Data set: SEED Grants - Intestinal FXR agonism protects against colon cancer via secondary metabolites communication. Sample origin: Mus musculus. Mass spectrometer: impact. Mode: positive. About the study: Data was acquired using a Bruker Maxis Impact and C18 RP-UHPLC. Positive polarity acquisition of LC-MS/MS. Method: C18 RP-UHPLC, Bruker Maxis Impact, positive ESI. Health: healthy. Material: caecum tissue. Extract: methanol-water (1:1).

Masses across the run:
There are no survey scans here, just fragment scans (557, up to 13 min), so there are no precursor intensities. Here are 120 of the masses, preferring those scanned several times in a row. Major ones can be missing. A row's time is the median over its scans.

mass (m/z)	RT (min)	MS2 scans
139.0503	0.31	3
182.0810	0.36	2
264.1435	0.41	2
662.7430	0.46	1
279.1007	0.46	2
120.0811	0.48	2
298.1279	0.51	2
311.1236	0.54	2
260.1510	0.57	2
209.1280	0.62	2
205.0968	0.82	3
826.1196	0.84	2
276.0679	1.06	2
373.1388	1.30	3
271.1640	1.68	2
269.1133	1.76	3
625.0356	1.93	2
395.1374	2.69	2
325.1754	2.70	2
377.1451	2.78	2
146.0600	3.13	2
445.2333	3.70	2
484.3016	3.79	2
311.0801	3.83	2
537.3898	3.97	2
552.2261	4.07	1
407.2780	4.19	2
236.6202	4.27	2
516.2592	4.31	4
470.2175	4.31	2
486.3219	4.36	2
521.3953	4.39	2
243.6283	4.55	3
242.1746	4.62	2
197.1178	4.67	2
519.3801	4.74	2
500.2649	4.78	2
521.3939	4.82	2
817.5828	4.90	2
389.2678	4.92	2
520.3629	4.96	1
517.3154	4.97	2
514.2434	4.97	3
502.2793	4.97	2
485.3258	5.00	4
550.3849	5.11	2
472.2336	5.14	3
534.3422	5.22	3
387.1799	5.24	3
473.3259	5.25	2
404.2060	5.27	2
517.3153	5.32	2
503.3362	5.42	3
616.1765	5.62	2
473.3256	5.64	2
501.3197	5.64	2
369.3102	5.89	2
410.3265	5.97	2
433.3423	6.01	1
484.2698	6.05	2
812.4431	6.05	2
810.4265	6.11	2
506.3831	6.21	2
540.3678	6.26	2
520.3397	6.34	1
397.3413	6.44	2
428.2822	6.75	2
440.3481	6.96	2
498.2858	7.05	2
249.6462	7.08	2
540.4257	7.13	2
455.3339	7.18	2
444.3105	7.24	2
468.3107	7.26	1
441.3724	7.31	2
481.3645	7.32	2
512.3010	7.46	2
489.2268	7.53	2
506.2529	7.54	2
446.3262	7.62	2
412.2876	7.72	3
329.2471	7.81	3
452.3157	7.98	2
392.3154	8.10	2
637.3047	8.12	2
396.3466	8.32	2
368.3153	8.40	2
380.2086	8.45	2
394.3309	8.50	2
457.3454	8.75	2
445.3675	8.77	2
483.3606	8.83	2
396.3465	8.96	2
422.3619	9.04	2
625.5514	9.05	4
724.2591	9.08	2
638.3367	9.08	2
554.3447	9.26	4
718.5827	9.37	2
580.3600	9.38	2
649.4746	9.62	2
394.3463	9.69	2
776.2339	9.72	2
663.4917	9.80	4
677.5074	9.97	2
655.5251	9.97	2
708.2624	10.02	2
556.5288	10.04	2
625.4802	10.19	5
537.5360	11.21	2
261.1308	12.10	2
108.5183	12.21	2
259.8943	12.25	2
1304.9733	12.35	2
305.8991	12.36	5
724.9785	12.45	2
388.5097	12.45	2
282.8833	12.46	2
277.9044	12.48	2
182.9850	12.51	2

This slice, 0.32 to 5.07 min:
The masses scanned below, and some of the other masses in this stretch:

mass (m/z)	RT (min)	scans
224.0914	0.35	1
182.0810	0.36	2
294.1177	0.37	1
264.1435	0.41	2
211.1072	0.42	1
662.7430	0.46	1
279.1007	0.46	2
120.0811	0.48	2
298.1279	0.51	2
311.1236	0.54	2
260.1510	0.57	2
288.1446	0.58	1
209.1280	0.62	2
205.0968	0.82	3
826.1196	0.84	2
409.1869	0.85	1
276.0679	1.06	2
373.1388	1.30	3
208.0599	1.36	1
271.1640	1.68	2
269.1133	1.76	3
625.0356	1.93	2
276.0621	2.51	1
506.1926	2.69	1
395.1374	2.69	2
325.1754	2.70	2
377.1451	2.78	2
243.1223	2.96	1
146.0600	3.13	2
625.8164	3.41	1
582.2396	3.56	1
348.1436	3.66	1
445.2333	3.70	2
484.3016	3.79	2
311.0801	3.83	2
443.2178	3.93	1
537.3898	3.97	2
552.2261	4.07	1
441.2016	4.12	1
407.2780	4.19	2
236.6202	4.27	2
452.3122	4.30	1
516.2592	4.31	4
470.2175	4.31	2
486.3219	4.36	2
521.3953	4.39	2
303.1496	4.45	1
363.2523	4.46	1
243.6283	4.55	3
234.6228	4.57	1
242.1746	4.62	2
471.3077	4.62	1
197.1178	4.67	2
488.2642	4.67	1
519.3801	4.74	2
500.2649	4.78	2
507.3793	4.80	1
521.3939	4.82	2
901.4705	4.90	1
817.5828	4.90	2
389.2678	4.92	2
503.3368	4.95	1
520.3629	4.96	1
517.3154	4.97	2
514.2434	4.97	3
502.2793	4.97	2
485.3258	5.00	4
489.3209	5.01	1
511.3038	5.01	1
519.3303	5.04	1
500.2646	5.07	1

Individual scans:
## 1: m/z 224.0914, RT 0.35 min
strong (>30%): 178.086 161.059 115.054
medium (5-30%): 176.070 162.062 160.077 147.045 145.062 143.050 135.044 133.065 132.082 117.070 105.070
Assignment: Likely formula C11H13NO4 ([M+H]+, ion C11H14NO4+). Confidence 0.97.
Annotated peaks: 178.086 = C10H12NO2+ loss of CH2O2; 176.070 = C10H10NO2+ loss of CH4O2; 161.059 = C10H9O2+ loss of CH5NO2; 147.045 = C9H7O2+ loss of C2H7NO2; 143.050 = C10H7O+; 135.044 = C8H7O2+ loss of C3H7NO2; 133.065 = C9H9O+ loss of C2H5NO3; 117.070 = C9H9+; 115.054 = C9H7+; 105.070 = C8H9+
Candidates for C11H13NO4 [M+H]+, with the chance of each: 0.33 CC1(C(=O)O)NCCc2cc(O)c(O)cc21; 0.17 CC1NC(C(=O)O)Cc2cc(O)c(O)cc21; 0.50 something else

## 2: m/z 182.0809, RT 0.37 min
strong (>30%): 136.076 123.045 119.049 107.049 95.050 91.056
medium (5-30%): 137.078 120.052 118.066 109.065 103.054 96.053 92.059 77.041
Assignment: Neutral formula C9H11NO3 ([M+H]+); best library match Tyrosine, SMILES NC(Cc1ccc(O)cc1)C(=O)O. Belongs to Carboxylic acids and derivatives.
Annotated peaks: 136.076 = C8H10NO+ tyrosine immonium; 123.045 = C7H7O2+ loss of C2H5NO; 119.049 = C8H7O+ loss of CH5NO2; 107.049 = C7H7O+ hydroxybenzyl; 95.050 = C6H7O+ loss of C3H5NO2

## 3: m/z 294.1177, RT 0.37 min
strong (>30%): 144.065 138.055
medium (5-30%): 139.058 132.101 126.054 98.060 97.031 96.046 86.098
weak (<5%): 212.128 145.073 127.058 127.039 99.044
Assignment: Likely formula C11H19NO8 ([M+H]+, ion C11H20NO8+). Confidence 0.98.
Annotated peaks: 144.065 = C6H10NO3+; 138.055 = C7H8NO2+; 132.101 = C6H14NO2+; 126.054 = C6H8NO2+; 98.060 = C5H8NO+
Candidates for C11H19NO8 [M+H]+, with the chance of each: 0.49 N-Acetylmuramic Acid, CC(=O)NC1C(O)OC(CO)C(O)C1OC(C)C(=O)O; 0.51 something else

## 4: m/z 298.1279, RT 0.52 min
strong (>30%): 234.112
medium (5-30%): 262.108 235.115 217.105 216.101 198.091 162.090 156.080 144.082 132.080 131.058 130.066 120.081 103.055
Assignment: Likely formula C14H19NO6 ([M+H]+, ion C14H20NO6+). Confidence 0.99. Likely class: Carboxylic acids and derivatives.
Annotated peaks: 262.108 = C14H16NO4+ loss of 2 H2O; 234.112 = C13H16NO3+ loss of CH2O2 + H2O; 216.101 = C13H14NO2+; 198.091 = C13H12NO+; 162.090 = C10H12NO+; 156.080 = C11H10N+; 132.080 = C9H10N+; 120.081 = C8H10N+; 103.055 = C8H7+
Candidates for C14H19NO6 [M+H]+, with the chance of each: 0.28 O=C(O)C(Cc1ccccc1)NCC1(O)OCC(O)C1O; 0.05 O=CC(NC(Cc1ccccc1)C(=O)O)C(O)C(O)CO (in silico); 0.03 O=C(O)C(Cc1ccccc1)N=CC(O)C(O)C(O)CO (in silico); 0.64 something else

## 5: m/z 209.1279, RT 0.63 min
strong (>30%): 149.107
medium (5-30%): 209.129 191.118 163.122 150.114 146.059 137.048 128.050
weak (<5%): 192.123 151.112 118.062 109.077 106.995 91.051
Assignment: The ion is C11H17N2O2+. Confidence 0.99.
Annotated peaks: 209.129 = precursor; 191.118 = C11H15N2O+ loss of H2O; 163.122 = C10H15N2+ loss of CH2O2; 149.107 = C9H13N2+ loss of C2H4O2; 137.048 = C7H7NO2+•; 128.050 = C9H6N+

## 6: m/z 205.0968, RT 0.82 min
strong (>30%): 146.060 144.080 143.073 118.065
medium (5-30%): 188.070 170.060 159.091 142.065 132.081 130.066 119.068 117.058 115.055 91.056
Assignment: Neutral formula C11H12N2O2 ([M+H]+); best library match Tryptophan, SMILES NC(Cc1c[nH]c2ccccc12)C(=O)O.
Annotated peaks: 188.070 = C11H10NO2+ loss of NH3; 170.060 = C11H8NO+ loss of H2O + NH3; 159.091 = C10H11N2+ tryptophan immonium; 146.060 = C9H8NO+ loss of C2H5NO; 144.080 = C10H10N+ loss of CH3NO2; 143.073 = C10H9N+•; 142.065 = C10H8N+ loss of CH5NO2; 132.081 = C9H10N+ loss of C2H3NO2; 130.066 = C9H8N+ indolylmethyl (quinolinium); 118.065 = C8H8N+ loss of C3H5NO2; 117.058 = C8H7N+•; 115.055 = C9H7+ loss of C2H6N2O2

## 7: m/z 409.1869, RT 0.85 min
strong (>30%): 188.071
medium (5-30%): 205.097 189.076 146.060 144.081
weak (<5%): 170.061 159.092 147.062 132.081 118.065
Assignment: The ion is C22H25N4O4+. Confidence 0.99. Likely class: Indoles and derivatives.
Annotated peaks: 205.097 = C11H13N2O2+; 188.071 = C11H10NO2+; 159.092 = C10H11N2+; 146.060 = C9H8NO+; 144.081 = C10H10N+

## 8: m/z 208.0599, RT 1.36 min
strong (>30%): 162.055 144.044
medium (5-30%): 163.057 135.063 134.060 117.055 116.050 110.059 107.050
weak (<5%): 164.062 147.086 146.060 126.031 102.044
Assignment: The ion is C10H10NO4+. This ion alone may not settle the call. Confidence 0.98.
Annotated peaks: 162.055 = C9H8NO2+ loss of CH2O2; 146.060 = C9H8NO+ loss of CH2O3; 144.044 = C9H6NO+ loss of CH2O2 + H2O; 134.060 = C8H8NO+ loss of C2H2O3; 110.059 = C6H8NO+ loss of C4H2O3

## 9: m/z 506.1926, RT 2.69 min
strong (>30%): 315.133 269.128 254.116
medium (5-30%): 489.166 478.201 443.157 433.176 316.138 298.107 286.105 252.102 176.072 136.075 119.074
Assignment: Likely formula C27H27N3O7 ([M+H]+, ion C27H28N3O7+). Confidence 0.94. Likely class: Carboxylic acids and derivatives.
Annotated peaks: 489.166 = C27H25N2O7+ loss of NH3; 433.176 = C25H25N2O5+ loss of C2H3NO2; 315.133 = C17H19N2O4+; 298.107 = C17H16NO4+; 286.105 = C13H18O7+•; 269.128 = C16H17N2O2+; 252.102 = C16H14NO2+; 136.075 = C8H10NO+
Candidates for C27H27N3O7 [M+H]+, with the chance of each: 0.14 NC1Cc2ccc(O)c(c2)Oc2ccc(cc2)CC(C(=O)O)NC(=O)C(Cc2ccc(O)cc2)NC1=O (in silico); 0.03 NC1Cc2ccc(cc2)Oc2cc(ccc2O)CC(C(=O)O)N=C(O)C(Cc2ccc(O)cc2)N=C1O (in silico); 0.83 something else

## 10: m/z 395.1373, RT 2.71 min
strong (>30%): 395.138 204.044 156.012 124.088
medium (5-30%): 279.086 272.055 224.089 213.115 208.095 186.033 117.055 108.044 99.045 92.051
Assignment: Likely formula C17H22N4O5S ([M+H]+, ion C17H23N4O5S+). Confidence 0.92. Likely class: Benzene and substituted derivatives.
Annotated peaks: 395.138 = precursor; 279.086 = C15H11N4O2+; 272.055 = C14H10NO5+; 156.012 = C6H6NO2S+; 124.088 = C6H10N3+; 117.055 = C5H9O3+; 108.044 = C6H6NO+
Candidates for C17H22N4O5S [M+H]+, with the chance of each: 0.17 Cc1cc(C)nc(NS(=O)(=O)c2ccc(NC3CC(O)C(CO)O3)cc2)n1 (in silico); 0.83 something else

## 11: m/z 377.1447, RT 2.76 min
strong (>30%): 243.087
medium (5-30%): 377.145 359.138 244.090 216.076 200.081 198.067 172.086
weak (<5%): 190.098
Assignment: Level 2: Riboflavin | C17H20N4O6 | [M+H]+ | c1(=O)nc2n(CC(O)C(O)C(O)CO)c3cc(C)c(C)cc3nc-2c(=O)[nH]1. Belongs to Pteridines and derivatives.
Annotated peaks: 377.145 = precursor; 200.081 = C11H10N3O+

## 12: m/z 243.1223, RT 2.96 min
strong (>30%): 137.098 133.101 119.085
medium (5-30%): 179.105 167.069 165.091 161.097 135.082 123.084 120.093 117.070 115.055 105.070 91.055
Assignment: Likely formula C12H18O5 ([M+H]+, ion C12H19O5+). Confidence 0.93.
Annotated peaks: 167.069 = C9H11O3+ loss of C3H8O2; 165.091 = C10H13O2+ loss of C2H6O3; 133.101 = C10H13+; 120.093 = C9H12+•; 119.085 = C9H11+; 117.070 = C9H9+; 105.070 = C8H9+; 91.055 = C7H7+

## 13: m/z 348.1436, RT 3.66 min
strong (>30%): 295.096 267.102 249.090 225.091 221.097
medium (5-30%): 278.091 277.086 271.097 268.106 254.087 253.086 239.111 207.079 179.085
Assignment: Likely formula C18H18O6 ([M+NH4]+, ion C18H22NO6+). Confidence 0.96.
Annotated peaks: 295.096 = C18H15O4+ loss of 2 H2O + NH3; 277.086 = C18H13O3+; 271.097 = C16H15O4+ loss of C2H7NO2; 267.102 = C17H15O3+; 253.086 = C16H13O3+; 249.090 = C17H13O2+; 225.091 = C15H13O2+; 207.079 = C15H11O+; 179.085 = C14H11+

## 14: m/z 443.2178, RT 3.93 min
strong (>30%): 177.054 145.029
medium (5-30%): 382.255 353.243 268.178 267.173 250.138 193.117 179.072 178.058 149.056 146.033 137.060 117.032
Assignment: The ion is C24H31N2O6+. Confidence 0.95. Likely class: Cinnamic acids and derivatives.
Annotated peaks: 268.178 = C14H24N2O3+•; 177.054 = C10H9O3+; 149.056 = C4H9N2O4+; 145.029 = C9H5O2+; 137.060 = C8H9O2+

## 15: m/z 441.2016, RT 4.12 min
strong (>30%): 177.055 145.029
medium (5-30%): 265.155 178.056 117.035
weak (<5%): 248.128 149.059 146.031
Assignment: [M+H]+ of C24H28N2O6: Diferuloyl putrescine, COc1cc(C=CC(=O)NCCCCNC(=O)C=Cc2ccc(O)c(OC)c2)ccc1O. Confidence 0.92. Likely class: Cinnamic acids and derivatives.
Annotated peaks: 265.155 = C14H21N2O3+; 177.055 = C10H9O3+ feruloyl acylium; 149.059 = C9H9O2+; 145.029 = C9H5O2+
Candidates for C24H28N2O6 [M+H]+, with the chance of each: 0.92 Diferuloyl putrescine, COc1cc(C=CC(=O)NCCCCNC(=O)C=Cc2ccc(O)c(OC)c2)ccc1O; 0.08 something else

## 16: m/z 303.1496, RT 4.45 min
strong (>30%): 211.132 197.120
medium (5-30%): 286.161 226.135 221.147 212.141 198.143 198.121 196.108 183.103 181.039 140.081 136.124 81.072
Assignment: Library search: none. No confident formula. Low-mass fragments fit 140.081 C6H10N3O+.

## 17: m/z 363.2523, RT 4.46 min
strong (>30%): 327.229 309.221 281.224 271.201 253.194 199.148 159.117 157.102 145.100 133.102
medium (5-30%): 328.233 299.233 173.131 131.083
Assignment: Likely formula C22H34O4 ([M+H]+, ion C22H35O4+).

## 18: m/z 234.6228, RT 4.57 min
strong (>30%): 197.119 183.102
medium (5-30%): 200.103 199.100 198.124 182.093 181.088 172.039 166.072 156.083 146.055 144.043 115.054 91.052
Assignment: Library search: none. No confident formula.

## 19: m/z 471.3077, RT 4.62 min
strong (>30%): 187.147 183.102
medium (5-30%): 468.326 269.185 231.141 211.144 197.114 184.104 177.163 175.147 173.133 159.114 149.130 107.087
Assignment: Best ion formula, uncertain: C27H44NaO5+. Confidence 0.80.
Annotated peaks: 197.114 = C9H18NaO3+; 183.102 = C10H15O3+; 177.163 = C13H21+; 173.133 = C13H17+

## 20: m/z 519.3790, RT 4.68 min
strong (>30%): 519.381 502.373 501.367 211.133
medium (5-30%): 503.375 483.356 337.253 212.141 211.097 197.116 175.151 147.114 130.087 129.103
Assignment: Likely formula C30H50N2O5 ([M+H]+, ion C30H51N2O5+). Confidence 0.86. Likely class: Steroids and steroid derivatives.
Annotated peaks: 519.381 = precursor; 501.367 = C30H49N2O4+ loss of H2O; 211.133 = C12H19O3+; 211.097 = C11H15O4+; 147.114 = C6H15N2O2+; 130.087 = C6H12NO2+
Candidates, with the chance of each: 0.15 CC(CCC(=O)NC(CCCCN)C(=O)O)C1CCC2C3CCC4CC(=O)CCC4(C)C3CC(O)C12C as [M+H]+ (in silico); 0.03 Lys-CA, CC(CCC(=O)NC(CCCCN)C(=O)O)C1CCC2C3C(O)CC4CC(O)CCC4(C)C3CC(O)C12C as [M+H-H2O]+; 0.03 CC(CCC(=O)NC(CCCCN)C(=O)O)C1CCC2C3C(O)CC4CC(=O)CCC4(C)C3CCC12C as [M+H]+ (in silico); 0.79 something else

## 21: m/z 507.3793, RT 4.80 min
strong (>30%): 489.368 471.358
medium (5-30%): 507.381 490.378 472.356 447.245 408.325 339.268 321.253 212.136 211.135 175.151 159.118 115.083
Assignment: Likely formula C29H50N2O5 ([M+H]+, ion C29H51N2O5+). Confidence 0.78.
Annotated peaks: 507.381 = precursor; 490.378 = C29H50N2O4+•; 489.368 = C29H49N2O4+ loss of H2O; 471.358 = C29H47N2O3+ loss of 2 H2O; 408.325 = C28H42NO+; 321.253 = C19H33N2O2+; 211.135 = C15H17N+•

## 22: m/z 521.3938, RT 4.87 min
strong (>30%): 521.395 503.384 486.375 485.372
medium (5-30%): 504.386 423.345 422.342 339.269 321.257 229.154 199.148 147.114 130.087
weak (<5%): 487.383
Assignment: Lys-DCA, CC(CCC(=O)NC(CCCCN)C(=O)O)C1CCC2C3CCC4CC(O)CCC4(C)C3CC(O)C12C or a close isomer (C30H52N2O5, [M+H]+). Confidence 0.92. Likely class: Steroids and steroid derivatives.
Annotated peaks: 521.395 = precursor; 503.384 = C30H51N2O4+ loss of H2O; 485.372 = C30H49N2O3+ loss of 2 H2O; 422.342 = C29H44NO+; 229.154 = C11H21N2O3+; 199.148 = C15H19+; 130.087 = C6H12NO2+
Candidates for C30H52N2O5 [M+H]+, with the chance of each: 0.14 Lys-DCA, CC(CCC(=O)NC(CCCCN)C(=O)O)C1CCC2C3CCC4CC(O)CCC4(C)C3CC(O)C12C; 0.03 CC(CCC(=O)NCCCCC(N)C(=O)O)C1CCC2C3CCC4CC(O)CCC4(C)C3CC(O)C12C; 0.83 something else

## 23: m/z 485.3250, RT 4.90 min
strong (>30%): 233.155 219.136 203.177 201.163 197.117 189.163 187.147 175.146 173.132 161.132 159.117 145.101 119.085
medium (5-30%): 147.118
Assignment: Likely formula C30H44O5 ([M+H]+, ion C30H45O5+). Confidence 0.78.
Annotated peaks: 201.163 = C15H21+; 197.117 = C11H17O3+; 189.163 = C14H21+; 173.132 = C13H17+; 161.132 = C12H17+; 159.117 = C12H15+; 145.101 = C11H13+; 119.085 = C9H11+

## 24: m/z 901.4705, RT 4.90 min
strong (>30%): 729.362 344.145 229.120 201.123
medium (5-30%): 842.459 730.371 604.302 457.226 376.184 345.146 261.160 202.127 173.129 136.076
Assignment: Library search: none. No confident formula. Low-mass fragments fit 173.129 C8H17N2O2+, 136.076 C8H10NO+. Commonly read as 136.076 (tyrosine immonium), though other structures fit.

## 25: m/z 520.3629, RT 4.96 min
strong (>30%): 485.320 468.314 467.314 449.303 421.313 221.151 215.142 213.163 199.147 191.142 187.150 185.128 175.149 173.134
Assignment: Likely formula C30H46O6 ([M+NH4]+, ion C30H50NO6+).

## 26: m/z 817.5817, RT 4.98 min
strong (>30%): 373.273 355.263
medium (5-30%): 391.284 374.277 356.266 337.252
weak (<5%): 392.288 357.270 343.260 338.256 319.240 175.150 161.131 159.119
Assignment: The ion is C48H81O10+. Confidence 1.00.
Annotated peaks: 391.284 = C24H39O4+; 373.273 = C24H37O3+; 355.263 = C24H35O2+; 337.252 = C24H33O+

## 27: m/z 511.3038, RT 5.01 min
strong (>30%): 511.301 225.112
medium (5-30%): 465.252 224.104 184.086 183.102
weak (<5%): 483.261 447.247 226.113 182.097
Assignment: Best ion formula, uncertain: C29H44NaO6+. This scan alone may not settle the call. Confidence 0.53.
Annotated peaks: 511.301 = precursor; 225.112 = C12H17O4+; 184.086 = C11H13NaO+•; 183.102 = C10H15O3+

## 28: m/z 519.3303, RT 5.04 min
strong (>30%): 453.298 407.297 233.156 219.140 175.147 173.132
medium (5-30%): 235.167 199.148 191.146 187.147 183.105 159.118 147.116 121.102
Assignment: Best ion formula, uncertain: C30H47O7+. This ion alone may not settle the call.

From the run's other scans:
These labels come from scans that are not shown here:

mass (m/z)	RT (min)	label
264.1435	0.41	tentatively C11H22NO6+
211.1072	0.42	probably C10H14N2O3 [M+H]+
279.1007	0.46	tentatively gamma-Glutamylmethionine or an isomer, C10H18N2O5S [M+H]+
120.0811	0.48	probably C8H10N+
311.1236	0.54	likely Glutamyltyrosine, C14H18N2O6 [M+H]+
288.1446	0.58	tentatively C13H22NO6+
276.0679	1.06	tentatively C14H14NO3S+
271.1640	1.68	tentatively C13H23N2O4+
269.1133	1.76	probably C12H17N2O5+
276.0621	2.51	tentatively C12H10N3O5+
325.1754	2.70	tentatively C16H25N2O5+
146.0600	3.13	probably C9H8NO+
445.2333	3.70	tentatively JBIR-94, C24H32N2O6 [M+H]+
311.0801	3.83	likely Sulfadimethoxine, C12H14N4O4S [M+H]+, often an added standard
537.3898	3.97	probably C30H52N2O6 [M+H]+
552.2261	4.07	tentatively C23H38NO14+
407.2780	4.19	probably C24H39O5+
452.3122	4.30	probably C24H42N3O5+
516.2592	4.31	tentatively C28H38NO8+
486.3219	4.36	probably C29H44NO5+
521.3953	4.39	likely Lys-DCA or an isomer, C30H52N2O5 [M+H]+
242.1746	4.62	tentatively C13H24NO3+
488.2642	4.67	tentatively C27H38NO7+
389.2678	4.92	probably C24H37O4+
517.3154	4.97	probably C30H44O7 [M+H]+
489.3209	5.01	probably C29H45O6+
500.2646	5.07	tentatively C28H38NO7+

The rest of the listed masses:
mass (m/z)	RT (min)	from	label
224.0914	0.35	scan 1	probably C11H13NO4 [M+H]+
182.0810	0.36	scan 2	putatively Tyrosine, C9H11NO3 [M+H]+
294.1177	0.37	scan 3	probably C11H19NO8 [M+H]+
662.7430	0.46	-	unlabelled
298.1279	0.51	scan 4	probably C14H19NO6 [M+H]+
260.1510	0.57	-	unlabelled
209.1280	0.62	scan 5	C11H17N2O2+
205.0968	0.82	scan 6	putatively Tryptophan, C11H12N2O2 [M+H]+
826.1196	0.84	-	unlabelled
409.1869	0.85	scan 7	C22H25N4O4+
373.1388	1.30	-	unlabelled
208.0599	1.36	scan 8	probably C10H10NO4+
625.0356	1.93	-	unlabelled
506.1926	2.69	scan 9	probably C27H27N3O7 [M+H]+
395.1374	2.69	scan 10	probably C17H22N4O5S [M+H]+
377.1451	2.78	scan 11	putatively Riboflavin, C17H20N4O6 [M+H]+
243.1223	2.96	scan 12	probably C12H18O5 [M+H]+
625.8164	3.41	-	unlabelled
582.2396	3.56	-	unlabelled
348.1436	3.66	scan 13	probably C18H18O6 [M+NH4]+
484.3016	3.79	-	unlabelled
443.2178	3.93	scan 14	C24H31N2O6+
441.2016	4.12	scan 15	Diferuloyl putrescine, C24H28N2O6 [M+H]+
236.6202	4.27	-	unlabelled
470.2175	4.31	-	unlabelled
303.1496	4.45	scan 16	unlabelled
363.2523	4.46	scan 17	probably C22H34O4 [M+H]+
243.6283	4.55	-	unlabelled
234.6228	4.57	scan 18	unlabelled
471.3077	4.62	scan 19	tentatively C27H44NaO5+
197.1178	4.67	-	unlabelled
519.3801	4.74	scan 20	probably C30H50N2O5 [M+H]+
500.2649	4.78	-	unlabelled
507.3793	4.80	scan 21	probably C29H50N2O5 [M+H]+
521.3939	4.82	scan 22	Lys-DCA or an isomer, C30H52N2O5 [M+H]+
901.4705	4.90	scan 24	unlabelled
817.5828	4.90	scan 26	C48H81O10+
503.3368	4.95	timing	probably [M+H]+ of the molecule that gives 520.3629 (C30H46O6)
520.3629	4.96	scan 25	probably C30H46O6 [M+NH4]+
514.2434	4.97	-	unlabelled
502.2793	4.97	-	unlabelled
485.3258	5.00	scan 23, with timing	probably [M+H-H2O]+ of the molecule that gives 520.3629 (C30H46O6)
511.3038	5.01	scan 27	tentatively C29H44NaO6+
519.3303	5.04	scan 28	tentatively C30H47O7+

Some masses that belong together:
- At 4.96 min, 3 masses probably come from one molecule, C30H46O6: 520.3629 [M+NH4]+, 503.3368 [M+H]+ and 485.3258 [M+H-H2O]+.